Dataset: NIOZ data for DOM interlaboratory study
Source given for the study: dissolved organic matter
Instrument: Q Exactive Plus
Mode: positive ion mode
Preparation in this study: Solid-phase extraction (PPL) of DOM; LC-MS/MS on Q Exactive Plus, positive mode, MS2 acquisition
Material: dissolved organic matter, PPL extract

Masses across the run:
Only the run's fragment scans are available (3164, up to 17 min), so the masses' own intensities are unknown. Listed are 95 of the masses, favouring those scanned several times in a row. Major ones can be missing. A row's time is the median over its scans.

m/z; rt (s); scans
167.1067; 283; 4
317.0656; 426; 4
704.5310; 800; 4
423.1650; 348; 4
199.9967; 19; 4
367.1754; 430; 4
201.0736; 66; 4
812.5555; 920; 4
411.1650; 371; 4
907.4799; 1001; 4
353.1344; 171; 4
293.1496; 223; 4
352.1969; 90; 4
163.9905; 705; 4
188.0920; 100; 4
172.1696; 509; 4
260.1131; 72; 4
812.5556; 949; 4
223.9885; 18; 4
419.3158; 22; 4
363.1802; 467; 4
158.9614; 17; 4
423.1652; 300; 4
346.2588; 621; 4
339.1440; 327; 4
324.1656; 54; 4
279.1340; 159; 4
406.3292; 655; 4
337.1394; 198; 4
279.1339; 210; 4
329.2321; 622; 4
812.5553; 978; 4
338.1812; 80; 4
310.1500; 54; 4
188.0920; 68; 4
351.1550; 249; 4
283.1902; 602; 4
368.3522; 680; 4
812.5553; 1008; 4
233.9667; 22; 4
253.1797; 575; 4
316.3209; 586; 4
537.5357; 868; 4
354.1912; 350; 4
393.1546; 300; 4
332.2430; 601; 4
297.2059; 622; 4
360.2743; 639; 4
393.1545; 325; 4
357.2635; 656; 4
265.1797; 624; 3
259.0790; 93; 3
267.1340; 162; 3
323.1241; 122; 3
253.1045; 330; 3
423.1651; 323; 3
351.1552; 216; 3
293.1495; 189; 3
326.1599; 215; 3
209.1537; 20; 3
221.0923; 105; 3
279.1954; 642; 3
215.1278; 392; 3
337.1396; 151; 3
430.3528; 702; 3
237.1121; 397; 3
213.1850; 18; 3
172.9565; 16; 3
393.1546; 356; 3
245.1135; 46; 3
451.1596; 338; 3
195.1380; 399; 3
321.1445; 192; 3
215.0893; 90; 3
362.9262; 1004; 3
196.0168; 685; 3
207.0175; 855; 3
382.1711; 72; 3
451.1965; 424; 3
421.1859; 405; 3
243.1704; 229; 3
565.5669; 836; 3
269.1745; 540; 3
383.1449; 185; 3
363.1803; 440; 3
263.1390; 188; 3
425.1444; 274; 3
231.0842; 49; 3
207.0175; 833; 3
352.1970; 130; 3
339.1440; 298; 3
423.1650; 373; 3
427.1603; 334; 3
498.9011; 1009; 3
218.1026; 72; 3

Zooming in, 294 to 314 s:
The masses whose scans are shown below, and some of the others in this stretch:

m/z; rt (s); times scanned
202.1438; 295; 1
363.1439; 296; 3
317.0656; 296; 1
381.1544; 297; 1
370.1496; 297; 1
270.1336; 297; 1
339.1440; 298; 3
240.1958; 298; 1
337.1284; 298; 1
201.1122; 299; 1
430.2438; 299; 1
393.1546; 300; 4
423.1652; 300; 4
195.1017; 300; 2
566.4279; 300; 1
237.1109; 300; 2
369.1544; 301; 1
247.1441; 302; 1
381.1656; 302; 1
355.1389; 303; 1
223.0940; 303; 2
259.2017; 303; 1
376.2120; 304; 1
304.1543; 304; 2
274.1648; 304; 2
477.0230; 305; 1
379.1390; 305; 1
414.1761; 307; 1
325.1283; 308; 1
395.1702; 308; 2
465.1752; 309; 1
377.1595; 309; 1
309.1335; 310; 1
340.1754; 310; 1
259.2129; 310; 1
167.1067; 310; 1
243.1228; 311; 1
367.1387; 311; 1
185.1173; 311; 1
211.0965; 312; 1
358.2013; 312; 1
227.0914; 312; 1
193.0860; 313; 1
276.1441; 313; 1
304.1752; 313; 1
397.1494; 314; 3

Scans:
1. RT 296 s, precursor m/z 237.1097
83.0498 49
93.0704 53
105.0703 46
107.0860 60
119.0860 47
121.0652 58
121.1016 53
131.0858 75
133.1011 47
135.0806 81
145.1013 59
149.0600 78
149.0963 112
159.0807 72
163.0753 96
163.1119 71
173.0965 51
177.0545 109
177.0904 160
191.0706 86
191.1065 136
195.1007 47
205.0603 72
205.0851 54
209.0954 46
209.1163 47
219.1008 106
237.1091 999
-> Best ion formula, uncertain: C11H18NaO4+. This spectrum alone may not be enough to confirm it.
Fragment ions: 237.1091: C11H18NaO4+ (precursor); 209.1163: C10H18NaO3+ loss of CO; 205.0851: C10H14NaO3+ loss of CH4O; 163.1119: C11H15O+; 163.0753: C10H11O2+; 159.0807: C11H11O+; 149.0963: C10H13O+; 149.0600: C9H9O2+; 145.1013: C11H13+; 135.0806: C9H11O+; 133.1011: C10H13+; 131.0858: C10H11+; 121.1016: C9H13+ loss of C2H5NaO4; 121.0652: C8H9O+; 119.0860: C9H11+; 107.0860: C8H11+ loss of C3H7NaO4; 105.0703: C8H9+; 93.0704: C7H9+ loss of C4H9NaO4; 83.0498: C5H7O+ loss of C6H11NaO3

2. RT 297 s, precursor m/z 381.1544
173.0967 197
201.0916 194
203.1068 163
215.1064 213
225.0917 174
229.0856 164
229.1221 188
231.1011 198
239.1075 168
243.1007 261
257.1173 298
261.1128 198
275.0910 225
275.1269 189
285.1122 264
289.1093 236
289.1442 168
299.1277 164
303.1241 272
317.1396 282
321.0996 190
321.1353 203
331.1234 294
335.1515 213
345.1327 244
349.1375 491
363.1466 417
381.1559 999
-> Likely formula C19H24O8 ([M+H]+, ion C19H25O8+).
Fragment ions: 381.1559: C19H25O8+ (precursor); 317.1396: C18H21O5+ loss of CH2O2 + H2O; 303.1241: C17H19O5+ loss of C2H6O3; 299.1277: C18H19O4+; 289.1442: C17H21O4+ loss of C2H4O4; 285.1122: C17H17O4+; 261.1128: C15H17O4+ loss of C4H8O4; 257.1173: C16H17O3+ loss of C3H8O5; 239.1075: C16H15O2+; 229.1221: C15H17O2+ loss of C4H8O6; 215.1064: C14H15O2+ loss of C5H10O6; 203.1068: C13H15O2+ loss of C6H10O6; 201.0916: C13H13O2+ loss of C6H12O6; 173.0967: C12H13O+

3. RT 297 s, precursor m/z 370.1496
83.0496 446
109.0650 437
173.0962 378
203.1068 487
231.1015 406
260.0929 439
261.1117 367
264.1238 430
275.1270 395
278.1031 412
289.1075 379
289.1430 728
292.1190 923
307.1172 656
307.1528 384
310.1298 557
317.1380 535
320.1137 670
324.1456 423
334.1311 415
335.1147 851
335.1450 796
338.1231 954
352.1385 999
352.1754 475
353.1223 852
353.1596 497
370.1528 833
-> The ion is C17H24NO8+.

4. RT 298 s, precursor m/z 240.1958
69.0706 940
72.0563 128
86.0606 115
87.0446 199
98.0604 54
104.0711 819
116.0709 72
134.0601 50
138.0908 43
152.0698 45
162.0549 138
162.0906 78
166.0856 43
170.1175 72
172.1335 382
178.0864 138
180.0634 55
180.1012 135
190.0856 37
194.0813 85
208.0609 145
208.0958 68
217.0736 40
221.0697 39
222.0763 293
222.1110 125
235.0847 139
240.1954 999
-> Likely formula C14H25NO2 ([M+H]+, ion C14H26NO2+).
Fragment ions: 240.1954: C14H26NO2+ (precursor); 172.1335: C9H18NO2+ loss of C5H8; 170.1175: C9H16NO2+ loss of C5H10; 138.0908: C8H12NO+ loss of C6H14O; 116.0709: C5H10NO2+ loss of C9H16; 104.0711: C4H10NO2+ loss of C10H16; 98.0604: C5H8NO+ loss of C9H18O; 87.0446: C4H7O2+ loss of C10H19N; 86.0606: C4H8NO+ loss of C10H18O; 69.0706: C5H9+ loss of C9H17NO2

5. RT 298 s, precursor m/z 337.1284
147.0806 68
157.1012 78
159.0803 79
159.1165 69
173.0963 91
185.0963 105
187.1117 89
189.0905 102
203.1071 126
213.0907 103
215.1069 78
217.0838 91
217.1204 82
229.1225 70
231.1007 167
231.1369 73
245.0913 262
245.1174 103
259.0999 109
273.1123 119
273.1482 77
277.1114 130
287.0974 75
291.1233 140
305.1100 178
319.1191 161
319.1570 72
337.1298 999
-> Likely formula C17H20O7 ([M+H]+, ion C17H21O7+).
Fragment ions: 337.1298: C17H21O7+ (precursor); 319.1191: C17H19O6+ loss of H2O; 291.1233: C16H19O5+ loss of CH2O2; 273.1123: C16H17O4+ loss of CH2O2 + H2O; 245.1174: C15H17O3+ loss of C2H4O4; 229.1225: C15H17O2+ loss of C2H4O5; 215.1069: C14H15O2+ loss of C3H6O5; 213.0907: C14H13O2+ loss of C3H8O5; 203.1071: C13H15O2+ loss of C4H6O5; 187.1117: C13H15O+ loss of C4H6O6; 185.0963: C13H13O+ loss of C4H8O6; 173.0963: C12H13O+ loss of C5H8O6; 159.1165: C12H15+ loss of C5H6O7; 159.0803: C11H11O+ loss of C6H10O6; 157.1012: C12H13+ loss of C5H8O7; 147.0806: C10H11O+ loss of C7H10O6

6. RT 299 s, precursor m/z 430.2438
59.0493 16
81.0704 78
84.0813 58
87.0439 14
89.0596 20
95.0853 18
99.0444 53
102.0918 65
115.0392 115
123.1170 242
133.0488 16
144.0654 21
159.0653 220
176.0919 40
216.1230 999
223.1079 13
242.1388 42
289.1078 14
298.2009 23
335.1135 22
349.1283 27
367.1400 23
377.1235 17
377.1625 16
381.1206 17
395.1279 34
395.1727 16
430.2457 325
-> Tentatively COC(=O)CCC(=O)OCCN1C(C)(C)CC(OC(=O)CCC(=O)OC)CC1(C)C or a related isomer (C21H35NO8, [M+H]+). Class: Carboxylic acids and derivatives.
Possible structures for C21H35NO8 [M+H]+ (probability): COC(=O)CCC(=O)OCCN1C(C)(C)CC(OC(=O)CCC(=O)OC)CC1(C)C (27%); CC1(C)CC(OC(=O)CCCC(=O)O)CC(C)(C)N1CCOC(=O)CCCC(=O)O (in silico) (3%); other (70%)
Fragment ions: 430.2457: C21H36NO8+ (precursor); 242.1388: C12H20NO4+ loss of C9H16O4; 216.1230: C10H18NO4+; 176.0919: C7H14NO4+; 159.0653: C7H11O4+; 123.1170: C9H15+; 115.0392: C5H7O3+; 102.0918: C5H12NO+; 99.0444: C5H7O2+; 84.0813: C5H10N+; 81.0704: C6H9+

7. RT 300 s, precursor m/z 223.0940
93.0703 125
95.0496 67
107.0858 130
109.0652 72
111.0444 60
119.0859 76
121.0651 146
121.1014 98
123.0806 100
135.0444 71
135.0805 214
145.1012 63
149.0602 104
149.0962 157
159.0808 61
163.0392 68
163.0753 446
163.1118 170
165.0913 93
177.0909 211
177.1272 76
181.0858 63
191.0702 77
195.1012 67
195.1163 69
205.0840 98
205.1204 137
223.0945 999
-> Likely formula C10H16O4 ([M+Na]+, ion C10H16NaO4+).
Possible structures for C10H16O4 [M+Na]+ (probability): Camphoric acid, CC1(C(=O)O)CCC(C(=O)O)C1(C)C (10%); other (90%)
Fragment ions: 223.0945: C10H16NaO4+ (precursor); 205.0840: C10H14NaO3+ loss of H2O; 181.0858: C10H13O3+; 165.0913: C10H13O2+; 163.0753: C10H11O2+; 149.0962: C10H13O+; 149.0602: C9H9O2+; 135.0805: C9H11O+; 135.0444: C8H7O2+; 123.0806: C8H11O+ loss of C2H5NaO3; 121.1014: C9H13+ loss of CH3NaO4; 121.0651: C8H9O+; 119.0859: C9H11+; 111.0444: C6H7O2+ loss of C4H9NaO2; 109.0652: C7H9O+ loss of C3H7NaO3; 107.0858: C8H11+ loss of C2H5NaO4; 95.0496: C6H7O+ loss of C4H9NaO3; 93.0703: C7H9+ loss of C3H7NaO4

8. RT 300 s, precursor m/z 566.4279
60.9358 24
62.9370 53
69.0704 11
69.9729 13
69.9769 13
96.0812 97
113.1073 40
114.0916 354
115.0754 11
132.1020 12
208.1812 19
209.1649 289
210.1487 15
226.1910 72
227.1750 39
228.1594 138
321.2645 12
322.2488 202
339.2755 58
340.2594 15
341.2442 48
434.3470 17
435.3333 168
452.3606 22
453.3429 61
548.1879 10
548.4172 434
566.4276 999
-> [M+H]+ of C30H55N5O5; best candidate, uncertain: O=C1CCCCCNC(=O)CCCCCNC(=O)CCCCCNC(=O)CCCCCNC(=O)CCCCCN1.
Possible structures for C30H55N5O5 [M+H]+ (probability): O=C1CCCCCNC(=O)CCCCCNC(=O)CCCCCNC(=O)CCCCCNC(=O)CCCCCN1 (58%); other (42%)
Fragment ions: 566.4276: C30H56N5O5+ (precursor); 548.4172: C30H54N5O4+ loss of H2O; 452.3606: C24H46N5O3+ loss of C6H10O2; 435.3333: C24H43N4O3+ loss of C6H13NO2; 341.2442: C18H33N2O4+; 339.2755: C18H35N4O2+; 322.2488: C18H32N3O2+; 228.1594: C12H22NO3+; 209.1649: C12H21N2O+; 208.1812: C12H22N3+; 114.0916: C6H12NO+; 113.1073: C6H13N2+; 96.0812: C6H10N+

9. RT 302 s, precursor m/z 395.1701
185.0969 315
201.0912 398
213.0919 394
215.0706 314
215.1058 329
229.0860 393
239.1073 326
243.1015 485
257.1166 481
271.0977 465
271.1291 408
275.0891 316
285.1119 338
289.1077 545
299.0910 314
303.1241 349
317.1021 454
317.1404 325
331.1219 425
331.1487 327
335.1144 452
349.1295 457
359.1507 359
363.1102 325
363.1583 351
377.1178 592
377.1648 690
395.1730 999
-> The ion is C20H27O8+.
Fragment ions: 395.1730: C20H27O8+ (precursor); 359.1507: C20H23O6+ loss of 2 H2O; 349.1295: C18H21O7+ loss of C2H6O; 335.1144: C17H19O7+ loss of C3H8O; 317.1021: C17H17O6+; 303.1241: C17H19O5+ loss of C3H8O3; 289.1077: C16H17O5+ loss of C4H10O3; 243.1015: C15H15O3+ loss of C5H12O5; 229.0860: C14H13O3+ loss of C6H14O5; 215.0706: C13H11O3+ loss of C7H16O5; 213.0919: C14H13O2+ loss of C6H14O6; 201.0912: C13H13O2+ loss of C7H14O6; 185.0969: C13H13O+

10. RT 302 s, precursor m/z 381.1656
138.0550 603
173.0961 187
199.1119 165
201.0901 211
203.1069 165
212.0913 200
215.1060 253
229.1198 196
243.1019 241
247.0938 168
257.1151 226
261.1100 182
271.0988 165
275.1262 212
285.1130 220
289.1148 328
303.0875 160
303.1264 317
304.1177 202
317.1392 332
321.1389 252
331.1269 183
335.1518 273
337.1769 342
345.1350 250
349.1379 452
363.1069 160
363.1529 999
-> Mass differences fit CO2 to 337.1769. Small ions: 173.0961 C12H13O+, 138.0550 C7H8NO2+.

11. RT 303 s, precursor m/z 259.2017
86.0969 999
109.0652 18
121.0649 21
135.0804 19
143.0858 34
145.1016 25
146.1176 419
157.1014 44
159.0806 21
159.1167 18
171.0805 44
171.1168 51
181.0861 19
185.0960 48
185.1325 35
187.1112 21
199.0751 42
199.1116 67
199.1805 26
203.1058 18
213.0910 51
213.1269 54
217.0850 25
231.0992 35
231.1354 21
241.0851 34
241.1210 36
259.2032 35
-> Small ions: 146.1176 C7H16NO2+, 86.0969 C5H12N+. Formula candidates: C13H27N2O3+, score 0.44.

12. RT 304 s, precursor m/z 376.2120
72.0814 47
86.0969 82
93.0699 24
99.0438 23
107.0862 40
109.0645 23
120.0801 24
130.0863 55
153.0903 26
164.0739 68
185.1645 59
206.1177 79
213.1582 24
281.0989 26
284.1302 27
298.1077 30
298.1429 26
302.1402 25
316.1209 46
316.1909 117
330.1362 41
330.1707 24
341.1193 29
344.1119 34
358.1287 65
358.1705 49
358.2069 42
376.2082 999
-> Mass differences fit C2H6O to 330.1707, C2H4O2 to 316.1909. Small ions: 130.0863 C6H12NO2+, 107.0862 C8H11+, 93.0699 C7H9+, 86.0969 C5H12N+, 72.0814 C4H10N+. Formula candidates: C21H30NO5+, score 0.26.

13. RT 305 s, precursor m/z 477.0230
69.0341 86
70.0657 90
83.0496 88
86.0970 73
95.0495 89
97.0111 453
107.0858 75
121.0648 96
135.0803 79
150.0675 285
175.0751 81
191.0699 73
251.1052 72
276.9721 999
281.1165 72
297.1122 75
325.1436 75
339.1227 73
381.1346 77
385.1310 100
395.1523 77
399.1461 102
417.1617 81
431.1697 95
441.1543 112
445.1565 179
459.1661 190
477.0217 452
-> Small ions: 121.0648 C8H9O+, 107.0858 C8H11+, 95.0495 C6H7O+, 86.0970 C5H12N+, 83.0496 C5H7O+, 70.0657 C4H8N+, 69.0341 C4H5O+.

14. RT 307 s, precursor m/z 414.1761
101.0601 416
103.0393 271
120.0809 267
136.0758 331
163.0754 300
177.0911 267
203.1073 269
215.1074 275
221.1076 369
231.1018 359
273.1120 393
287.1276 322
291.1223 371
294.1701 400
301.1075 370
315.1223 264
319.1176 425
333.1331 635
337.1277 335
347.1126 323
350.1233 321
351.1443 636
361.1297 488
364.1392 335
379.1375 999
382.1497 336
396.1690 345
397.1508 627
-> Best ion formula, uncertain: C19H28NO9+.
Fragment ions: 397.1508: C19H25O9+ loss of NH3; 382.1497: C18H24NO8+ loss of CH4O; 364.1392: C18H22NO7+; 361.1297: C19H21O7+ loss of 2 H2O + NH3; 351.1443: C18H23O7+ loss of CH5NO2; 347.1126: C18H19O7+; 319.1176: C17H19O6+; 301.1075: C17H17O5+; 294.1701: C16H24NO4+ loss of C3H4O5; 273.1120: C16H17O4+; 231.1018: C14H15O3+ loss of C5H13NO6; 215.1074: C14H15O2+ loss of C5H13NO7; 203.1073: C13H15O2+; 177.0911: C11H13O2+; 163.0754: C10H11O2+; 103.0393: C4H7O3+; 101.0601: C5H9O2+

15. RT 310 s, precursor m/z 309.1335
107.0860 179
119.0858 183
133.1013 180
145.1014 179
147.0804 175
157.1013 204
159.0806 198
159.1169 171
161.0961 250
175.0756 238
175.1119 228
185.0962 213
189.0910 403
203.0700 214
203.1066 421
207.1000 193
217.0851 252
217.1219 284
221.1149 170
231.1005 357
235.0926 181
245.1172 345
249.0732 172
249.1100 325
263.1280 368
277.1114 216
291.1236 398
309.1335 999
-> Likely formula C16H20O6 ([M+H]+, ion C16H21O6+).
Fragment ions: 309.1335: C16H21O6+ (precursor); 291.1236: C16H19O5+ loss of H2O; 263.1280: C15H19O4+ loss of CH2O2; 245.1172: C15H17O3+ loss of CH2O2 + H2O; 203.1066: C13H15O2+ loss of C3H6O4; 203.0700: C12H11O3+ loss of C4H10O3; 189.0910: C12H13O2+ loss of C4H8O4; 185.0962: C13H13O+ loss of C3H8O5; 175.1119: C12H15O+ loss of C4H6O5; 175.0756: C11H11O2+ loss of C5H10O4; 161.0961: C11H13O+ loss of C5H8O5; 159.1169: C12H15+ loss of C4H6O6; 159.0806: C11H11O+ loss of C5H10O5; 157.1013: C12H13+ loss of C4H8O6; 147.0804: C10H11O+ loss of C6H10O5; 145.1014: C11H13+ loss of C5H8O6; 133.1013: C10H13+ loss of C6H8O6; 119.0858: C9H11+ loss of C7H10O6; 107.0860: C8H11+

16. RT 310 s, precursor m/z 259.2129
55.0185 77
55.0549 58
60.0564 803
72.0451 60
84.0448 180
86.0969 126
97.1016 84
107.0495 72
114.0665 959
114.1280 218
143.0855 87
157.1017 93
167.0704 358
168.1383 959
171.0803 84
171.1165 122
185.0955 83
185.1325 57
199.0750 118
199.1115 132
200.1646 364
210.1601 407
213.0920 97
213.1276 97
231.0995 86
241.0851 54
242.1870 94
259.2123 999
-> Likely formula C12H26N4O2 ([M+H]+, ion C12H27N4O2+).
Fragment ions: 259.2123: C12H27N4O2+ (precursor); 242.1870: C12H24N3O2+ loss of NH3; 210.1601: C11H20N3O+; 200.1646: C11H22NO2+ loss of CH5N3; 168.1383: C10H18NO+ loss of C2H9N3O; 114.1280: C7H16N+ loss of C5H11N3O2; 114.0665: C4H8N3O+ loss of C8H19NO; 107.0495: C7H7O+; 97.1016: C7H13+ loss of C5H14N4O2; 86.0969: C5H12N+ loss of C7H15N3O2; 84.0448: C4H6NO+ loss of C8H21N3O; 72.0451: C3H6NO+ loss of C9H21N3O; 55.0549: C4H7+; 55.0185: C3H3O+

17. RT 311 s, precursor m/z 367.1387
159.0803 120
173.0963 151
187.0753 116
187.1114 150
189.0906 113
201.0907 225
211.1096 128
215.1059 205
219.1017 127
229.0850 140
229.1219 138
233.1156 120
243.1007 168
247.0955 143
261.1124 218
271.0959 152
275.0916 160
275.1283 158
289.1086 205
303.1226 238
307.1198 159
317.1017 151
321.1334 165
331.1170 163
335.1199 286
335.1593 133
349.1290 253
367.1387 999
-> Likely formula C18H22O8 ([M+H]+, ion C18H23O8+).
Fragment ions: 367.1387: C18H23O8+ (precursor); 349.1290: C18H21O7+ loss of H2O; 321.1334: C17H21O6+ loss of CH2O2; 303.1226: C17H19O5+ loss of CH2O2 + H2O; 289.1086: C16H17O5+ loss of C2H6O3; 275.1283: C16H19O4+ loss of C2H4O4; 275.0916: C15H15O5+ loss of C3H8O3; 261.1124: C15H17O4+ loss of C3H6O4; 219.1017: C13H15O3+ loss of C5H8O5; 201.0907: C13H13O2+ loss of C5H10O6; 189.0906: C12H13O2+ loss of C6H10O6; 187.1114: C13H15O+ loss of C5H8O7; 187.0753: C12H11O2+ loss of C6H12O6; 173.0963: C12H13O+ loss of C6H10O7; 159.0803: C11H11O+

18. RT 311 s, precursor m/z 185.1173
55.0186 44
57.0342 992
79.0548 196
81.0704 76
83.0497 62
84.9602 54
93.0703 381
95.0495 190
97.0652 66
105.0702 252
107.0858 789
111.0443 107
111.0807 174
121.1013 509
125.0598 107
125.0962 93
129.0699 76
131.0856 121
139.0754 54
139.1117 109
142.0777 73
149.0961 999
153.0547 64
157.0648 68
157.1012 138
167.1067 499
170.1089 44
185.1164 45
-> Likely formula C10H16O3 ([M+H]+, ion C10H17O3+).
Fragment ions: 185.1164: C10H17O3+ (precursor); 167.1067: C10H15O2+ loss of H2O; 149.0961: C10H13O+ loss of 2 H2O; 139.1117: C9H15O+ loss of CH2O2; 139.0754: C8H11O2+ loss of C2H6O; 131.0856: C10H11+ loss of 3 H2O; 125.0962: C8H13O+ loss of C2H4O2; 125.0598: C7H9O2+ loss of C3H8O; 121.1013: C9H13+ loss of CH2O2 + H2O; 111.0807: C7H11O+ loss of C3H6O2; 111.0443: C6H7O2+ loss of C4H10O; 107.0858: C8H11+ loss of C2H6O3; 105.0702: C8H9+; 97.0652: C6H9O+ loss of C4H8O2; 95.0495: C6H7O+ loss of C4H10O2; 93.0703: C7H9+ loss of C3H8O3; 83.0497: C5H7O+ loss of C5H10O2; 81.0704: C6H9+ loss of C4H8O3; 79.0548: C6H7+ loss of C4H10O3; 57.0342: C3H5O+ loss of C7H12O2; 55.0186: C3H3O+ loss of C7H14O2

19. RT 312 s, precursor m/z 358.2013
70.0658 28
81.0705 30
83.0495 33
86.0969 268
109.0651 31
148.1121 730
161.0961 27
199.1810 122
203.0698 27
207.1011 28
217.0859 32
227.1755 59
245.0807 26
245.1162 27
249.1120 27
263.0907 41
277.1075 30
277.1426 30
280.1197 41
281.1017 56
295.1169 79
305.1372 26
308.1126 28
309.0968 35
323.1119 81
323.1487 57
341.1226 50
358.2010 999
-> The ion is C21H28NO4+. This scan alone may not settle the call.
Fragment ions: 358.2010: C21H28NO4+ (precursor); 217.0859: C13H13O3+ loss of C8H15NO; 148.1121: C10H14N+; 109.0651: C7H9O+; 86.0969: C5H12N+; 83.0495: C5H7O+; 81.0705: C6H9+

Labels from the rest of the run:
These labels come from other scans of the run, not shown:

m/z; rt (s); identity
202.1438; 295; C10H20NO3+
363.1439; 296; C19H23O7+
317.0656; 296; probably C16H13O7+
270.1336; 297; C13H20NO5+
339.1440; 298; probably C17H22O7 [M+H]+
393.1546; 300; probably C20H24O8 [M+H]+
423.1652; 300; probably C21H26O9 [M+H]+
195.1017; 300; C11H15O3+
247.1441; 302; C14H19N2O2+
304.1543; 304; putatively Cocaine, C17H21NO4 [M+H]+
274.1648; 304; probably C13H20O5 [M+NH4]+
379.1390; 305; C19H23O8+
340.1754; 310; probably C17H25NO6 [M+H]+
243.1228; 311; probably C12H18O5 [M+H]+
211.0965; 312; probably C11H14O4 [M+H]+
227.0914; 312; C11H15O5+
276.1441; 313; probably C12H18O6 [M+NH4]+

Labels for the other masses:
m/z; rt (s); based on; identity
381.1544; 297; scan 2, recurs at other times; probably C19H24O8 [M+H]+ (perhaps background, or a peak's tail)
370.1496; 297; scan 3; probably C17H24NO8+
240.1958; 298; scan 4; probably C14H25NO2 [M+H]+
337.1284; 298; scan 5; probably C17H20O7 [M+H]+
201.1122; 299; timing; probably [M+H]+ of the molecule that gives 223.0940 (C10H16O4)
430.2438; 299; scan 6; tentatively COC(=O)CCC(=O)OCCN1C(C)(C)CC(OC(=O)CCC(=O)OC)CC1(C)C or an isomer, C21H35NO8 [M+H]+, usually a lab contaminant
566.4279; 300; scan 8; tentatively O=C1CCCCCNC(=O)CCCCCNC(=O)CCCCCNC(=O)CCCCCNC(=O)CCCCCN1, C30H55N5O5 [M+H]+, usually a lab contaminant
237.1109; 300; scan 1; tentatively C11H18NaO4+
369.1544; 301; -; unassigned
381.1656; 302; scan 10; unassigned
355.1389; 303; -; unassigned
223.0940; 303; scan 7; probably C10H16O4 [M+Na]+
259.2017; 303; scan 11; unassigned
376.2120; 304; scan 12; unassigned
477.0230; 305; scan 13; unassigned
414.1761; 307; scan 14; tentatively C19H28NO9+
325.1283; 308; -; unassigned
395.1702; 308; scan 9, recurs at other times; C20H27O8+ (perhaps background, or a peak's tail)
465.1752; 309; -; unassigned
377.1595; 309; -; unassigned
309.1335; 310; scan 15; probably C16H20O6 [M+H]+
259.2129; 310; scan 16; probably C12H26N4O2 [M+H]+
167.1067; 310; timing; probably [M+H-H2O]+ of the molecule that gives 185.1173 (C10H16O3)
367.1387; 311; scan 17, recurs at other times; probably C18H22O8 [M+H]+ (perhaps background, or a peak's tail)
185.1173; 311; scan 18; probably C10H16O3 [M+H]+
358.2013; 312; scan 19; probably C21H28NO4+
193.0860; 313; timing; probably [M+H-H2O]+ of the molecule that gives 211.0965 (C11H14O4)
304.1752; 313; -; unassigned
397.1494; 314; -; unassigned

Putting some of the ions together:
- At 303 s, 2 masses probably come from one molecule, C10H16O4: 223.0940 [M+Na]+ and 201.1122 [M+H]+.
- At 311 s, 2 masses probably come from one molecule, C10H16O3: 185.1173 [M+H]+ and 167.1067 [M+H-H2O]+.
- At 312 s, 2 masses probably come from one molecule, C11H14O4: 211.0965 [M+H]+ and 193.0860 [M+H-H2O]+.